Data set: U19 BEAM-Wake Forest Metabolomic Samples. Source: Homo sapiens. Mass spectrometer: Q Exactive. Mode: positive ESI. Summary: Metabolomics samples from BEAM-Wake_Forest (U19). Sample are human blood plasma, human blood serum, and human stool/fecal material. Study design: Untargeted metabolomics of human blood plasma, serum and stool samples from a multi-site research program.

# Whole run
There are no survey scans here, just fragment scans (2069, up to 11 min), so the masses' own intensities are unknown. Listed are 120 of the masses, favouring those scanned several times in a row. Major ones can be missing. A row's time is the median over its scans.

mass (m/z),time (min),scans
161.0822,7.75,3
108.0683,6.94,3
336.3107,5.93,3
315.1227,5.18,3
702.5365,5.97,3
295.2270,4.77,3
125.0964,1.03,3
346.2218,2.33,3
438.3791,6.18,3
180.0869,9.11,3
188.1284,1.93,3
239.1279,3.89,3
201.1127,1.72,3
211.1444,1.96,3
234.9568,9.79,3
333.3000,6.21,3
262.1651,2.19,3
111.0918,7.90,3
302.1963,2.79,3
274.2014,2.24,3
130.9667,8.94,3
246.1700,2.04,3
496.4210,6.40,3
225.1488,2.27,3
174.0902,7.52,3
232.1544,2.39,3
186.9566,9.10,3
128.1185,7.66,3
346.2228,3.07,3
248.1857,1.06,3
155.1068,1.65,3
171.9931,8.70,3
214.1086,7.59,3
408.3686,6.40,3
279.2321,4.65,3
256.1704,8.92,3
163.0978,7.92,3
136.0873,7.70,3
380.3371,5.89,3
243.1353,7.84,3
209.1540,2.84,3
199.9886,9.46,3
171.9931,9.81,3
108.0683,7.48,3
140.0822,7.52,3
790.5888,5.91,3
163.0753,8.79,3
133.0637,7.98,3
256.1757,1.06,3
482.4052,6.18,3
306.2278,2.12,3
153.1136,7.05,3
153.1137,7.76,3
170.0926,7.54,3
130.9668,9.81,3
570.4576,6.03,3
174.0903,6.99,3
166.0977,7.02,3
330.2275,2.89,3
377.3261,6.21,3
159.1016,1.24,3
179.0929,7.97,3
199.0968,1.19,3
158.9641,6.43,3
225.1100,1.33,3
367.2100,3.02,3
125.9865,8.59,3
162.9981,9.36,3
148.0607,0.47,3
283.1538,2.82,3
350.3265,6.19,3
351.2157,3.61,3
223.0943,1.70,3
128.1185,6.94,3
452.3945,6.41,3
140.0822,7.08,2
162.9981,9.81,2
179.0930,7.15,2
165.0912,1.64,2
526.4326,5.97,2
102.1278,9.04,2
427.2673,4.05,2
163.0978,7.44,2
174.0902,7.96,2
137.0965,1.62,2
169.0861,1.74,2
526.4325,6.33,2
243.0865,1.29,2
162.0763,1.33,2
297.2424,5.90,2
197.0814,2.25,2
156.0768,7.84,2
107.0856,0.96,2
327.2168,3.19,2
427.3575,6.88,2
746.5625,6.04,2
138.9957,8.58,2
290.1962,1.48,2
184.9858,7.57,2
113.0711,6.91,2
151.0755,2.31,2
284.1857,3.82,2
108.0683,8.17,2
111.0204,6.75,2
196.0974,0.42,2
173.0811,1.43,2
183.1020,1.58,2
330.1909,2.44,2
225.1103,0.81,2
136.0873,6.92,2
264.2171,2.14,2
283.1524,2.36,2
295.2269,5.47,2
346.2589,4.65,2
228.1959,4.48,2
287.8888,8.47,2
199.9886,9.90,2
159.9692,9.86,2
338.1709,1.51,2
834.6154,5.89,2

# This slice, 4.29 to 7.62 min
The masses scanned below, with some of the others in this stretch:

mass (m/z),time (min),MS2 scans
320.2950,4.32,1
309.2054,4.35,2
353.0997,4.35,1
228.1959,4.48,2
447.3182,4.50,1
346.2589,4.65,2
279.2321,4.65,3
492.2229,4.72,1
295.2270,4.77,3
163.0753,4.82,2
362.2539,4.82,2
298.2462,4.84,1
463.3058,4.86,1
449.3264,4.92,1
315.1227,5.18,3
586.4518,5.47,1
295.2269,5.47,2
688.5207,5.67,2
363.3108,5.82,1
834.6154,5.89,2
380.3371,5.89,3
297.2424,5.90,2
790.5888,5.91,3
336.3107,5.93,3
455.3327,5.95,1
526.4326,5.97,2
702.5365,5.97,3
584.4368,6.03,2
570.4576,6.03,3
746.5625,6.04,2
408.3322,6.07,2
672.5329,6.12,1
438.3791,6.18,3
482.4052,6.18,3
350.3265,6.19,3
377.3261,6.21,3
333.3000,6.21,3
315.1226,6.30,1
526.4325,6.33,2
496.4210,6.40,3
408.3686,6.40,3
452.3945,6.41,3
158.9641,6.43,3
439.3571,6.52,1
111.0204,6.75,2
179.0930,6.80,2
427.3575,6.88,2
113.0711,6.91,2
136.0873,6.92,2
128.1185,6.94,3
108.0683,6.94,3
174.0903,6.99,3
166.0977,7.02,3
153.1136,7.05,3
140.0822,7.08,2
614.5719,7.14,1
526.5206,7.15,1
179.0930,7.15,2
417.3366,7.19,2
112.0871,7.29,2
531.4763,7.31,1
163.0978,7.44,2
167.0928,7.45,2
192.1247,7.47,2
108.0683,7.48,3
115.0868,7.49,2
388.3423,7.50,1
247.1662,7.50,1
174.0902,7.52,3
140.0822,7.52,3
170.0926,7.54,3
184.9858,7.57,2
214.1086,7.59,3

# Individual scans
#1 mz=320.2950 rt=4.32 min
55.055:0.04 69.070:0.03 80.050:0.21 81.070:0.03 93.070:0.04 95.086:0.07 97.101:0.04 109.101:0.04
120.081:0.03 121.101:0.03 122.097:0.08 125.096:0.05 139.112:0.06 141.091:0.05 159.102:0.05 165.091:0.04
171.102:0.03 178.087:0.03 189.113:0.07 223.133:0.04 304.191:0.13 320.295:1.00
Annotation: Ion formula probably C21H38NO+. (p = 0.80).
Fragment ions: 320.295 C21H38NO+ precursor; 139.112 C9H15O+; 125.096 C8H13O+; 122.097 C8H12N+; 121.101 C9H13+; 120.081 C8H10N+; 109.101 C8H13+; 97.101 C7H13+; 95.086 C7H11+; 93.070 C7H9+; 81.070 C6H9+; 80.050 C5H6N+; 69.070 C5H9+; 55.055 C4H7+

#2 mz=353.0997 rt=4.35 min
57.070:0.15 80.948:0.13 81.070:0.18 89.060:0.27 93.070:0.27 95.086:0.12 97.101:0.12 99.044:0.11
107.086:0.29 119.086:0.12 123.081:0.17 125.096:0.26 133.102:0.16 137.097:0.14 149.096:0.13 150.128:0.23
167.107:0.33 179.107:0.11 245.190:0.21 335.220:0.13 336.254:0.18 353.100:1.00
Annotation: Ion formula probably C18H18NaO6+. (p = 0.61).
Fragment ions: 353.100 C18H18NaO6+ precursor; 179.107 C11H15O2+; 167.107 C10H15O2+; 149.096 C10H13O+; 137.097 C9H13O+; 133.102 C10H13+; 125.096 C8H13O+; 123.081 C8H11O+; 119.086 C9H11+; 107.086 C8H11+; 99.044 C5H7O2+; 97.101 C7H13+; 95.086 C7H11+; 93.070 C7H9+; 89.060 C4H9O2+; 81.070 C6H9+; 57.070 C4H9+

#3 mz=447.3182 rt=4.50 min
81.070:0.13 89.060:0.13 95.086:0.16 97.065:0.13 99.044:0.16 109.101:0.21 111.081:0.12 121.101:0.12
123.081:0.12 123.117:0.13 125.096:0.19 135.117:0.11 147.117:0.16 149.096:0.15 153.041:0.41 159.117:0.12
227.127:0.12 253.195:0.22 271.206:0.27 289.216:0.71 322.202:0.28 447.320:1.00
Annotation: By mass alone: 159.117 C12H15+, 149.096 C10H13O+, 147.117 C11H15+, 135.117 C10H15+, 125.096 C8H13O+, 123.117 C9H15+, 123.081 C8H11O+, 121.101 C9H13+, 111.081 C7H11O+, 109.101 C8H13+, 99.044 C5H7O2+, 97.065 C6H9O+, 95.086 C7H11+, 89.060 C4H9O2+, 81.070 C6H9+. Commonly read as 89.060 (polyethylene glycol unit), though other structures fit. No formula scored well. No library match.

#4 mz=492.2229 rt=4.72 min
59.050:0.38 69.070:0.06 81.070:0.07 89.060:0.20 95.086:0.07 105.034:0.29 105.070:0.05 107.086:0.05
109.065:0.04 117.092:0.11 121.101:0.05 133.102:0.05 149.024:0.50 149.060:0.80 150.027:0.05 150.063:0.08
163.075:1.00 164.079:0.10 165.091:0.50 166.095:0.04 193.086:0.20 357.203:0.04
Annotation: Ion formula probably C25H34NO9+. (p = 0.51).
Fragment ions: 193.086 C11H13O3+; 165.091 C10H13O2+; 163.075 C10H11O2+; 149.060 C9H9O2+; 149.024 C8H5O3+; 133.102 C10H13+; 121.101 C9H13+; 117.092 C6H13O2+; 109.065 C7H9O+; 107.086 C8H11+; 105.070 C8H9+; 105.034 C7H5O+; 95.086 C7H11+; 89.060 C4H9O2+; 81.070 C6H9+; 69.070 C5H9+; 59.050 C3H7O+
Candidates for C25H30O9 [M+NH4]+, with the chance of each: O=C(OCCOCCOCCOCCOCCOC(=O)c1ccccc1)C(=O)c1ccccc1: 19%; something else: 81%

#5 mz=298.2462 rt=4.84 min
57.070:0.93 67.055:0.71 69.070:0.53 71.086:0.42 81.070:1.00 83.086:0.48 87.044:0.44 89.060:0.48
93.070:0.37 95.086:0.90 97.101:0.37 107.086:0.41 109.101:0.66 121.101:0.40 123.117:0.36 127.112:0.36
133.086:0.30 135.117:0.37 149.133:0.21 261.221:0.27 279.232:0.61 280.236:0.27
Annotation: Ion formula C18H33O3+; adduct and structure open. The selected precursor is its M+1 isotope peak. (p = 0.94)

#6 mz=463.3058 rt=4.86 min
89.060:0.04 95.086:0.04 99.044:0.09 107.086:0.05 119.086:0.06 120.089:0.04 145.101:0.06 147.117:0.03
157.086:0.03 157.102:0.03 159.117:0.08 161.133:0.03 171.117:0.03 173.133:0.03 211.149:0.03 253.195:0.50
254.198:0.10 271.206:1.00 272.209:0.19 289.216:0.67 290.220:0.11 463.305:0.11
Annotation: C27H43O6+; most likely C27H42O6 as [M+H]+. No structure assigned. (p = 0.95).
Fragment ions: 463.305 C27H43O6+ precursor; 289.216 C19H29O2+; 271.206 C19H27O+; 253.195 C19H25+; 159.117 C12H15+; 145.101 C11H13+; 119.086 C9H11+; 107.086 C8H11+; 99.044 C5H7O2+

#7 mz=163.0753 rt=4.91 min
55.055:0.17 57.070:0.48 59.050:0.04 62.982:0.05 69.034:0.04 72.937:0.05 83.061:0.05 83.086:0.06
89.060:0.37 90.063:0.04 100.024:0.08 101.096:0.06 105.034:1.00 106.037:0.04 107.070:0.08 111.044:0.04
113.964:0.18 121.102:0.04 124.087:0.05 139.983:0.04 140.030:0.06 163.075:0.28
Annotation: C10H11O2+; most likely C10H10O2 as [M+H]+. No structure assigned. A better scan would help confirm this. (p = 0.90).
Fragment ions: 163.075 C10H11O2+ precursor; 105.034 C7H5O+ (C3H6O lost); 55.055 C4H7+
Candidates for C10H10O2 [M+H]+, with the chance of each: Benzoylacetone, CC(=O)CC(=O)c1ccccc1: 31%; Allyl benzoate, C=CCOC(=O)c1ccccc1: 20%; 3-methyl-1a,7a-dihydro-1H-cyclopropa[b][1,4]benzodioxine, Cc1cccc2c1OC1CC1O2: 10%; something else: 39%

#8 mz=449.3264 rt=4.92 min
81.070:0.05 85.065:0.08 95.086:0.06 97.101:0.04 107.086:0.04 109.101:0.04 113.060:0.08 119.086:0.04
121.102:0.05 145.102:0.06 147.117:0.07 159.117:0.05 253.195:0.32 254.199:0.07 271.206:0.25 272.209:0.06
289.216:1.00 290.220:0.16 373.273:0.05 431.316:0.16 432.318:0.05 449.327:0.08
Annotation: Ion formula C27H45O5+; adduct and structure open. (p = 1.00). Class: Steroids and steroid derivatives.
Fragment ions: 449.327 C27H45O5+ precursor; 431.316 C27H43O4+ (H2O lost); 289.216 C19H29O2+; 271.206 C19H27O+; 159.117 C12H15+; 147.117 C11H15+; 145.102 C11H13+; 121.102 C9H13+; 119.086 C9H11+; 113.060 C6H9O2+; 95.086 C7H11+; 85.065 C5H9O+; 81.070 C6H9+

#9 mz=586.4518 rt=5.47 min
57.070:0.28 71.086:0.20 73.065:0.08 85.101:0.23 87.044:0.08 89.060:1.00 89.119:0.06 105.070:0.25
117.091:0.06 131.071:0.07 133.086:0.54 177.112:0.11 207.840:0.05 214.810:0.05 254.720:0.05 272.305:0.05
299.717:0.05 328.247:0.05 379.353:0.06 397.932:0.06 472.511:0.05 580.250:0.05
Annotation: [M+NH4]+ of C29H60O10; a weak lead is CCCCCCCCCCCOCCOCCOCCOCCOCCOCCOCCOCCOCCO or something close to it. (p = 0.51). Class: Organooxygen compounds.
Fragment ions: 177.112 C8H17O4+; 133.086 C6H13O3+; 131.071 C6H11O3+; 117.091 C6H13O2+; 105.070 C8H9+; 89.060 C4H9O2+; 87.044 C4H7O2+; 85.101 C6H13+; 73.065 C4H9O+; 71.086 C5H11+; 57.070 C4H9+

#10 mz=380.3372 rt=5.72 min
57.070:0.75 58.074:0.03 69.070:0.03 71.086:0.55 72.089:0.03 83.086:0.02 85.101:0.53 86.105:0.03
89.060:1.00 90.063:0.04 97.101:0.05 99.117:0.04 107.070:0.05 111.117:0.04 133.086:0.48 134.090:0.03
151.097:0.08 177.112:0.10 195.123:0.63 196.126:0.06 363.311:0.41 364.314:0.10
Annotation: Likely 3,6,9,12-Tetraoxatetracosan-1-ol, CCCCCCCCCCCCOCCOCCOCCOCCO or a close isomer (C20H42O5, [M+NH4]+). (p = 0.79). Class: Organooxygen compounds.
Fragment ions: 363.311 C20H43O5+ (NH3 lost); 195.123 C8H19O5+; 151.097 C6H15O4+; 107.070 C4H11O3+; 99.117 C7H15+; 97.101 C7H13+; 85.101 C6H13+; 71.086 C5H11+; 57.070 C4H9+

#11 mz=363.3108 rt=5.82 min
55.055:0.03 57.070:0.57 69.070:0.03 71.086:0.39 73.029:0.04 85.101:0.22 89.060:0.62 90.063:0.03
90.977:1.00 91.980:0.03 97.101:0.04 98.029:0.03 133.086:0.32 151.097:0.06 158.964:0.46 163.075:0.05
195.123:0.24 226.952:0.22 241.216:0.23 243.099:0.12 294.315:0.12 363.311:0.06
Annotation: Comes out with scan 10, and the two masses fit one molecule, C20H42O5, as [M+NH4]+ there and [M+H]+ here. [M+H]+ of C20H42O5; a weak lead is 3,6,9,12-Tetraoxatetracosan-1-ol, CCCCCCCCCCCCOCCOCCOCCOCCO or something close to it. (p = 0.58).
Fragment ions: 363.311 C20H43O5+ precursor; 195.123 C8H19O5+; 151.097 C6H15O4+; 85.101 C6H13+; 71.086 C5H11+; 57.070 C4H9+

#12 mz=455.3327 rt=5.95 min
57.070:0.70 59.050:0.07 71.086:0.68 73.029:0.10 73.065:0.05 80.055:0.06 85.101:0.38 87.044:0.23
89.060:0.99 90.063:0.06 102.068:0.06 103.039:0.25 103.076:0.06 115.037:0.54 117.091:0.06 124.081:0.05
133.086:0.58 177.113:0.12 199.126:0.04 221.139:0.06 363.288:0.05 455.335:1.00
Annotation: By mass alone: 133.086 C6H13O3+, 117.091 C6H13O2+, 103.076 C5H11O2+, 103.039 C4H7O3+, 89.060 C4H9O2+, 87.044 C4H7O2+, 85.101 C6H13+, 73.065 C4H9O+, 73.029 C3H5O2+, 71.086 C5H11+, 59.050 C3H7O+, 57.070 C4H9+. Commonly read as 133.086 (polyethylene glycol unit), 89.060 (polyethylene glycol unit), though other structures fit. No formula scored well. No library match.

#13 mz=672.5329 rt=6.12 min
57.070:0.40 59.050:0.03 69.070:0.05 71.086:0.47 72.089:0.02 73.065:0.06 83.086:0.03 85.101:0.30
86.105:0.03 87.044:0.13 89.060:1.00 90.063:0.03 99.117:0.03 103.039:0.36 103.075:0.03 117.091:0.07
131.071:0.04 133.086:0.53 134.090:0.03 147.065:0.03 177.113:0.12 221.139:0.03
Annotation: By mass alone: 133.086 C6H13O3+, 117.091 C6H13O2+, 103.039 C4H7O3+, 89.060 C4H9O2+, 87.044 C4H7O2+, 85.101 C6H13+, 73.065 C4H9O+, 71.086 C5H11+, 69.070 C5H9+, 57.070 C4H9+. Commonly read as 133.086 (polyethylene glycol unit), 89.060 (polyethylene glycol unit), though other structures fit. No formula scored well. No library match.

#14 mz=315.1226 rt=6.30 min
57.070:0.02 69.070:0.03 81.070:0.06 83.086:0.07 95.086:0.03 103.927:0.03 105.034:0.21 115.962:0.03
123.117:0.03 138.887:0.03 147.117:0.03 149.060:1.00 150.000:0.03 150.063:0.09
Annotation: Likely Diethylene glycol dibenzoate, O=C(OCCOCCOC(=O)c1ccccc1)c1ccccc1 (C18H18O5, [M+H]+). (p = 0.82).
Fragment ions: 149.060 C9H9O2+ (*CCOC(=O)c1ccccc1); 105.034 C7H5O+ benzoyl; 83.086 C6H11+; 81.070 C6H9+
Candidates for C18H18O5 [M+H]+, with the chance of each: Diethylene glycol dibenzoate, O=C(OCCOCCOC(=O)c1ccccc1)c1ccccc1: 82%; something else: 18%

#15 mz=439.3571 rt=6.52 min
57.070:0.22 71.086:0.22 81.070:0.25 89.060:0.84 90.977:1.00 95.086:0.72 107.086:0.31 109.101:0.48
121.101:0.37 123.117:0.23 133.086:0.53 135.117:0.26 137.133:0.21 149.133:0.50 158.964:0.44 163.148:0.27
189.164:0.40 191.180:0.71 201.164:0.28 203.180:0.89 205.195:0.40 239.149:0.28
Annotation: Ion formula C30H47O2+; adduct and structure open. (p = 1.00). Class: Prenol lipids.
Fragment ions: 205.195 C15H25+; 203.180 C15H23+; 201.164 C15H21+; 191.180 C14H23+; 189.164 C14H21+; 163.148 C12H19+; 149.133 C11H17+; 137.133 C10H17+; 135.117 C10H15+; 123.117 C9H15+; 121.101 C9H13+; 109.101 C8H13+; 107.086 C8H11+; 95.086 C7H11+; 81.070 C6H9+; 71.086 C5H11+; 57.070 C4H9+
Candidates, with the chance of each: Oleanolic acid, CC1(C)CCC2(C(=O)O)CCC3(C)C(=CCC4C5(C)CCC(O)C(C)(C)C5CCC43C)C2C1 as [M+H-H2O]+: 15%; CC1(C)CCC2(C(=O)O)CCC3(C)C(=CCC4C5(C)CC=CC(C)(C)C5CCC43C)C2C1 as [M+H]+: 8%; Ursolic acid (Malol), CC1CC(C(=O)O)C2CCC3(C)C(=CCC4C5(C)CCC(O)C(C)(C)C5CCC43C)C2C1C as [M+H-H2O]+: 6%; Betulinic Acid, C=C(C)C1CCC2(C(=O)O)CCC3(C)C(CCC4C5(C)CCC(O)C(C)(C)C5CCC43C)C12 as [M+H-H2O]+: 6%; CC1CCC2(C(=O)O)CCC3(C)C(=CCC4C5(C)CC=CC(C)(C)C5CCC43C)C2C1C as [M+H]+: 4%; something else: 61%

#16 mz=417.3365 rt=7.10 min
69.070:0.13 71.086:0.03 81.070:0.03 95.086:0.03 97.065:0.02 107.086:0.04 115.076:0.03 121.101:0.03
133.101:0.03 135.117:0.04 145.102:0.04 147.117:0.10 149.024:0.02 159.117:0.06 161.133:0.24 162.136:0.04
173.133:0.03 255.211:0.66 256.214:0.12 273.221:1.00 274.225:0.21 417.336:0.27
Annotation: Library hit: Tigogenin; C27H44O3; [M+H]+; CC1CCC2(OC1)OC1CC3C4CCC5CC(O)CCC5(C)C4CCC3(C)C1C2C. Class: Prenol lipids.
Fragment ions: 417.336 C27H45O3+ precursor; 273.221 C19H29O+; 255.211 C19H27+; 173.133 C13H17+; 161.133 C12H17+; 159.117 C12H15+; 147.117 C11H15+; 145.102 C11H13+; 135.117 C10H15+; 133.101 C10H13+; 121.101 C9H13+; 115.076 C6H11O2+; 97.065 C6H9O+; 95.086 C7H11+; 81.070 C6H9+; 69.070 C5H9+

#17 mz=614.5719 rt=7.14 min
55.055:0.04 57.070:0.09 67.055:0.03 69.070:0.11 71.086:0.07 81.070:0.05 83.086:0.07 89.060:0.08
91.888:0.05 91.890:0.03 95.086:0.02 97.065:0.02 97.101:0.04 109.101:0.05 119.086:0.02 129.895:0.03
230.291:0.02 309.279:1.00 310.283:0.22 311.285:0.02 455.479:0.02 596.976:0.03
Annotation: Ion formula probably C37H76NO5+. (p = 0.51).
Fragment ions: 309.279 C20H37O2+; 109.101 C8H13+; 97.101 C7H13+; 83.086 C6H11+; 81.070 C6H9+; 71.086 C5H11+; 69.070 C5H9+; 57.070 C4H9+

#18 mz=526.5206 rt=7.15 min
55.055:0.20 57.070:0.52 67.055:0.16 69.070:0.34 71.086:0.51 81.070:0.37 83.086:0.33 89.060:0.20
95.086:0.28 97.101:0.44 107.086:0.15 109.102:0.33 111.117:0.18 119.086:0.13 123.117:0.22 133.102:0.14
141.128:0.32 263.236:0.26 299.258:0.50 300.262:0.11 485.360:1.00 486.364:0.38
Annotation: By mass alone: 141.128 C9H17O+, 133.102 C10H13+, 123.117 C9H15+, 119.086 C9H11+, 111.117 C8H15+, 109.102 C8H13+, 107.086 C8H11+, 97.101 C7H13+, 95.086 C7H11+, 89.060 C4H9O2+, 83.086 C6H11+, 81.070 C6H9+, 71.086 C5H11+, 69.070 C5H9+, 67.055 C5H7+, 57.070 C4H9+, 55.055 C4H7+. Commonly read as 89.060 (polyethylene glycol unit), though other structures fit. No formula scored well. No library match.

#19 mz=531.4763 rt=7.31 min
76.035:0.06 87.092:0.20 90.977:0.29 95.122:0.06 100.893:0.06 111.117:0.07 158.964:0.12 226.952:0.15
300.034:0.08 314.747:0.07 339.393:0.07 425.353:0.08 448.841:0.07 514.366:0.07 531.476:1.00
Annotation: By mass alone: 111.117 C8H15+, 87.092 C4H11N2+. No formula scored well. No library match.

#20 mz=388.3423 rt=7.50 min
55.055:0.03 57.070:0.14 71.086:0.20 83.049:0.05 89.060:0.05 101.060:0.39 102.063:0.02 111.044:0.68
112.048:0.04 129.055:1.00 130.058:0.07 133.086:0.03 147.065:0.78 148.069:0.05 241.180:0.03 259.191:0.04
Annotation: Best structure, with high confidence: Di(2-ethylhexyl) adipate, CCCCC(CC)COC(=O)CCCCC(=O)OCC(CC)CCCC (C22H42O4, [M+NH4]+). (p = 0.92).
Fragment ions: 147.065 C6H11O4+; 129.055 C6H9O3+; 111.044 C6H7O2+; 101.060 C5H9O2+; 83.049 C5H7O+; 71.086 C5H11+; 57.070 C4H9+ (*CCCC)
Candidates for C22H42O4 [M+NH4]+, with the chance of each: Di(2-ethylhexyl) adipate, CCCCC(CC)COC(=O)CCCCC(=O)OCC(CC)CCCC: 92%; something else: 8%

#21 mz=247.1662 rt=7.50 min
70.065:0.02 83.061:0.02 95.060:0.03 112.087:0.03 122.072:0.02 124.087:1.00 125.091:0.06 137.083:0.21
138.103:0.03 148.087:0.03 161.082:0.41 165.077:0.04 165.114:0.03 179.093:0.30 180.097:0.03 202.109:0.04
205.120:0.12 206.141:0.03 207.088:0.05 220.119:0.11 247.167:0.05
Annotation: Ion formula C12H19N6+; adduct and structure open. (p = 0.97).
Fragment ions: 247.167 C12H19N6+ precursor; 205.120 C9H13N6+ (C3H6 lost); 161.082 C8H9N4+ (C4H10N2 lost); 137.083 C6H9N4+; 124.087 C6H10N3+

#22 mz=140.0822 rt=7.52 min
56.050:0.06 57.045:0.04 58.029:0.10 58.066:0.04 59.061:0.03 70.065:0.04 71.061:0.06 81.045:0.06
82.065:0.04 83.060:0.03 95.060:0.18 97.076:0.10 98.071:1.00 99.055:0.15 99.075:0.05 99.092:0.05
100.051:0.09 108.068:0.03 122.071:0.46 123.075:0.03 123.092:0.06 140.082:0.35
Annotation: C6H10N3O+; most likely C6H9N3O as [M+H]+. No structure assigned. (p = 0.85).
Fragment ions: 140.082 C6H10N3O+ precursor; 122.071 C6H8N3+ (H2O lost); 100.051 C3H6N3O+ (C3H4 lost); 99.055 C4H7N2O+ (C2H3N lost); 98.071 C4H8N3+ (C2H2O lost); 97.076 C5H9N2+ (HNCO lost); 95.060 C5H7N2+ (CH3NO lost); 82.065 C5H8N+ (CH2N2O lost); 81.045 C4H5N2+ (C2H5NO lost); 71.061 C3H7N2+ (C3H3NO lost); 70.065 C4H8N+ (C2H2N2O lost); 58.066 C3H8N+ (C3H2N2O lost); 58.029 C2H4NO+ (C4H6N2 lost); 57.045 C2H5N2+ (C4H5NO lost); 56.050 C3H6N+ (C3H4N2O lost)

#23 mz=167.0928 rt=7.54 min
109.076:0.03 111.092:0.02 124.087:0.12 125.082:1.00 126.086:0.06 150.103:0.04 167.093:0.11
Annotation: C7H11N4O+; most likely C7H10N4O as [M+H]+. No structure assigned. (p = 0.95). Class: Organonitrogen compounds.
Fragment ions: 167.093 C7H11N4O+ precursor; 125.082 C5H9N4+ (C2H2O lost); 124.087 C6H10N3+ (HNCO lost)
Candidates for C7H10N4O [M+H]+, with the chance of each: CC(=O)Nc1nc(C)nc(C)n1 (in silico): 6%; CC(=O)Nc1nnc(C)c(C)n1 (in silico): 5%; N-[6-(methylamino)pyrimidin-4-yl]acetamide, CNc1cc(NC(C)=O)ncn1: 4%; something else: 85%

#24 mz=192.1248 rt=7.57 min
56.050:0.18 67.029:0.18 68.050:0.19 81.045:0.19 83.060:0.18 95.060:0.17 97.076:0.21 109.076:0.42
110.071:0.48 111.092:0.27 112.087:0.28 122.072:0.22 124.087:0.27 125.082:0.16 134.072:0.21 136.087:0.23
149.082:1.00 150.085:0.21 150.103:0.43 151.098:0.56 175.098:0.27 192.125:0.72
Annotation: Ion formula C9H14N5+; adduct and structure open. (p = 0.96).
Fragment ions: 192.125 C9H14N5+ precursor; 175.098 C9H11N4+ (NH3 lost); 151.098 C7H11N4+ (C2H3N lost); 150.103 C8H12N3+ (CH2N2 lost); 149.082 C7H9N4+ (C2H5N lost); 136.087 C7H10N3+ (C2H4N2 lost); 134.072 C7H8N3+ (C2H6N2 lost); 125.082 C5H9N4+ (C4H5N lost); 124.087 C6H10N3+ (C3H4N2 lost); 122.072 C6H8N3+ (C3H6N2 lost); 112.087 C5H10N3+ (C4H4N2 lost); 111.092 C6H11N2+ (C3H3N3 lost); 110.071 C5H8N3+ (C4H6N2 lost); 109.076 C6H9N2+ (C3H5N3 lost); 97.076 C5H9N2+ (C4H5N3 lost); 95.060 C5H7N2+ (C4H7N3 lost); 83.060 C4H7N2+; 81.045 C4H5N2+; 68.050 C4H6N+; 67.029 C3H3N2+; 56.050 C3H6N+

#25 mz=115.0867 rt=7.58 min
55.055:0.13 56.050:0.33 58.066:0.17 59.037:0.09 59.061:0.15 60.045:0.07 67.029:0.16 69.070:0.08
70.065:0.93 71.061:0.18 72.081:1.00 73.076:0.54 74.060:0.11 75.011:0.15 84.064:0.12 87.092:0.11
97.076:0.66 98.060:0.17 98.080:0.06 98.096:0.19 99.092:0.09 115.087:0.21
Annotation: C5H11N2O+; most likely C5H10N2O as [M+H]+. No structure assigned. (p = 0.91).
Fragment ions: 115.087 C5H11N2O+ precursor; 98.060 C5H8NO+ (NH3 lost); 97.076 C5H9N2+ (H2O lost); 87.092 C4H11N2+ (CO lost); 74.060 C3H8NO+ (C2H3N lost); 73.076 C3H9N2+ (C2H2O lost); 72.081 C4H10N+ (HNCO lost); 71.061 C3H7N2+ (C2H4O lost); 70.065 C4H8N+ (CH3NO lost); 67.029 C3H3N2+; 60.045 C2H6NO+ (C3H5N lost); 59.061 C2H7N2+ (C3H4O lost); 58.066 C3H8N+ (C2H3NO lost); 56.050 C3H6N+ (C2H5NO lost); 55.055 C4H7+ (CH4N2O lost)

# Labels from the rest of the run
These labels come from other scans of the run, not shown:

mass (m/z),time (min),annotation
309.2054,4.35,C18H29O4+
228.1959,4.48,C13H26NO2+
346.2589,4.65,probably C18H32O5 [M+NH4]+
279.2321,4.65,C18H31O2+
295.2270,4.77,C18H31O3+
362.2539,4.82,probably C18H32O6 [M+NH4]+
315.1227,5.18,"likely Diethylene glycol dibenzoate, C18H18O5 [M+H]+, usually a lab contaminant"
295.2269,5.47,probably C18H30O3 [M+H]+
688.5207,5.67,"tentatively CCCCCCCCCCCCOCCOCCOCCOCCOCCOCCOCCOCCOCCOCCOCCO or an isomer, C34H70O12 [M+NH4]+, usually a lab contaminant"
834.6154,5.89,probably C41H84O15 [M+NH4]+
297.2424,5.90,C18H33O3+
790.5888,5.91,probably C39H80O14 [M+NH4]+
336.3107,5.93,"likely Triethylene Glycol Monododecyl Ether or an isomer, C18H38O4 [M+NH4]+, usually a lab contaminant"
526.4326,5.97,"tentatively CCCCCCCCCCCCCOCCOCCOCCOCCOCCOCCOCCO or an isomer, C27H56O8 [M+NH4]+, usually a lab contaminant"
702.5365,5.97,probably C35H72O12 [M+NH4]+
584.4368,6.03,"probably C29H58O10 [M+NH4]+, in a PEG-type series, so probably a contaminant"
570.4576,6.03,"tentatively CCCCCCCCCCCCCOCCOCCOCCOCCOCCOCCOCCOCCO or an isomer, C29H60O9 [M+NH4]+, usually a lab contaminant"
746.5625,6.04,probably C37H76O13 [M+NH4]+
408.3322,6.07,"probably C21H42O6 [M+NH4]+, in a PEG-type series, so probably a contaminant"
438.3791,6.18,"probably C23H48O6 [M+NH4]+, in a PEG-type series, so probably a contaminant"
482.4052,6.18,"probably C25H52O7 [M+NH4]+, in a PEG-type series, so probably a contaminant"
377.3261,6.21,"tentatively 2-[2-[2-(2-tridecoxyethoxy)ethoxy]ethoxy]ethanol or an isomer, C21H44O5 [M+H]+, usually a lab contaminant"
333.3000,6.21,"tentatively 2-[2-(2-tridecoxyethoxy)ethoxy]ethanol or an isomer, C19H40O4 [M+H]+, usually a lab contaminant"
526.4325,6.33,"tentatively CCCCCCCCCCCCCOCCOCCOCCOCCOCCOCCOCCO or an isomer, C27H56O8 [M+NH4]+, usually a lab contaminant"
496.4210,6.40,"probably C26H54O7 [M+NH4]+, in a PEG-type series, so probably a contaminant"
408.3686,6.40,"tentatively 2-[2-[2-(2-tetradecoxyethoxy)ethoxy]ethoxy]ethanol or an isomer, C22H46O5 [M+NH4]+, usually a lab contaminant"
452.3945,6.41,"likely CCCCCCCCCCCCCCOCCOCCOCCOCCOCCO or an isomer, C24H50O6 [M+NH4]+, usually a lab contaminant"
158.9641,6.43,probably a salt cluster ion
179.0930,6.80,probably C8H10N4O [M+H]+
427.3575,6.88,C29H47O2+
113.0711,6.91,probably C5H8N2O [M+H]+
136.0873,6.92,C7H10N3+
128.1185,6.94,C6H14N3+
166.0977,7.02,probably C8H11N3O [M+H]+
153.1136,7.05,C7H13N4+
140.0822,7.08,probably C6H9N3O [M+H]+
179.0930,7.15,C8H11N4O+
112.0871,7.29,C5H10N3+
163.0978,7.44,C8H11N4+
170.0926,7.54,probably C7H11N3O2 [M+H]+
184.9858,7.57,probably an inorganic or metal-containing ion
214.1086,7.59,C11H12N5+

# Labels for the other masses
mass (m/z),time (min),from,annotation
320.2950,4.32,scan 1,tentatively C21H38NO+
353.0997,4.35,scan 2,tentatively C18H18NaO6+
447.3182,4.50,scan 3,unlabelled
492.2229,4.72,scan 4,tentatively C25H34NO9+
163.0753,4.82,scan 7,probably C10H10O2 [M+H]+
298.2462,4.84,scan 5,perhaps an isotope peak of C18H33O3+
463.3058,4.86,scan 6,probably C27H42O6 [M+H]+
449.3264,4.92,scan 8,C27H45O5+
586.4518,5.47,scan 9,"tentatively CCCCCCCCCCCOCCOCCOCCOCCOCCOCCOCCOCCOCCO or an isomer, C29H60O10 [M+NH4]+, usually a lab contaminant"
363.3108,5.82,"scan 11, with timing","probably [M+H]+ of the molecule that gives 380.3371 (likely 3,6,9,12-Tetraoxatetracosan-1-ol or an isomer), usually a lab contaminant"
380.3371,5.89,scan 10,"likely 3,6,9,12-Tetraoxatetracosan-1-ol or an isomer, C20H42O5 [M+NH4]+, usually a lab contaminant"
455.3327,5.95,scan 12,unlabelled
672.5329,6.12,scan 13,unlabelled
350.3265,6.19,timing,"probably [M+NH4]+ of the molecule that gives 333.3000 (tentatively 2-[2-(2-tridecoxyethoxy)ethoxy]ethanol or an isomer), usually a lab contaminant"
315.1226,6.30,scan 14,"likely Diethylene glycol dibenzoate, C18H18O5 [M+H]+, usually a lab contaminant"
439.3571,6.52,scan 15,C30H47O2+
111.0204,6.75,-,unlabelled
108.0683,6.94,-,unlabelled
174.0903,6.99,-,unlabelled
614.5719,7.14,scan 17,tentatively C37H76NO5+
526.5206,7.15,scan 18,unlabelled
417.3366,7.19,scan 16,"putatively Tigogenin, C27H44O3 [M+H]+"
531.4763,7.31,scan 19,unlabelled
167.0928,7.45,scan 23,probably C7H10N4O [M+H]+
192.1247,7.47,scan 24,C9H14N5+
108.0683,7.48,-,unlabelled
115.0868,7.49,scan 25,probably C5H10N2O [M+H]+
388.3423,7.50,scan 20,"Di(2-ethylhexyl) adipate, C22H42O4 [M+NH4]+, usually a lab contaminant"
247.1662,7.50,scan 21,C12H19N6+
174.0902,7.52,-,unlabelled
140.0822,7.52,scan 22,probably C6H9N3O [M+H]+

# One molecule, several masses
- At 5.89 min, 2 masses probably come from one molecule, likely 3,6,9,12-Tetraoxatetracosan-1-ol or an isomer (C20H42O5), usually a lab contaminant: 380.3371 [M+NH4]+ and 363.3108 [M+H]+.
- At 6.21 min, 2 masses probably come from one molecule, tentatively 2-[2-(2-tridecoxyethoxy)ethoxy]ethanol or an isomer (C19H40O4), usually a lab contaminant: 333.3000 [M+H]+ and 350.3265 [M+NH4]+.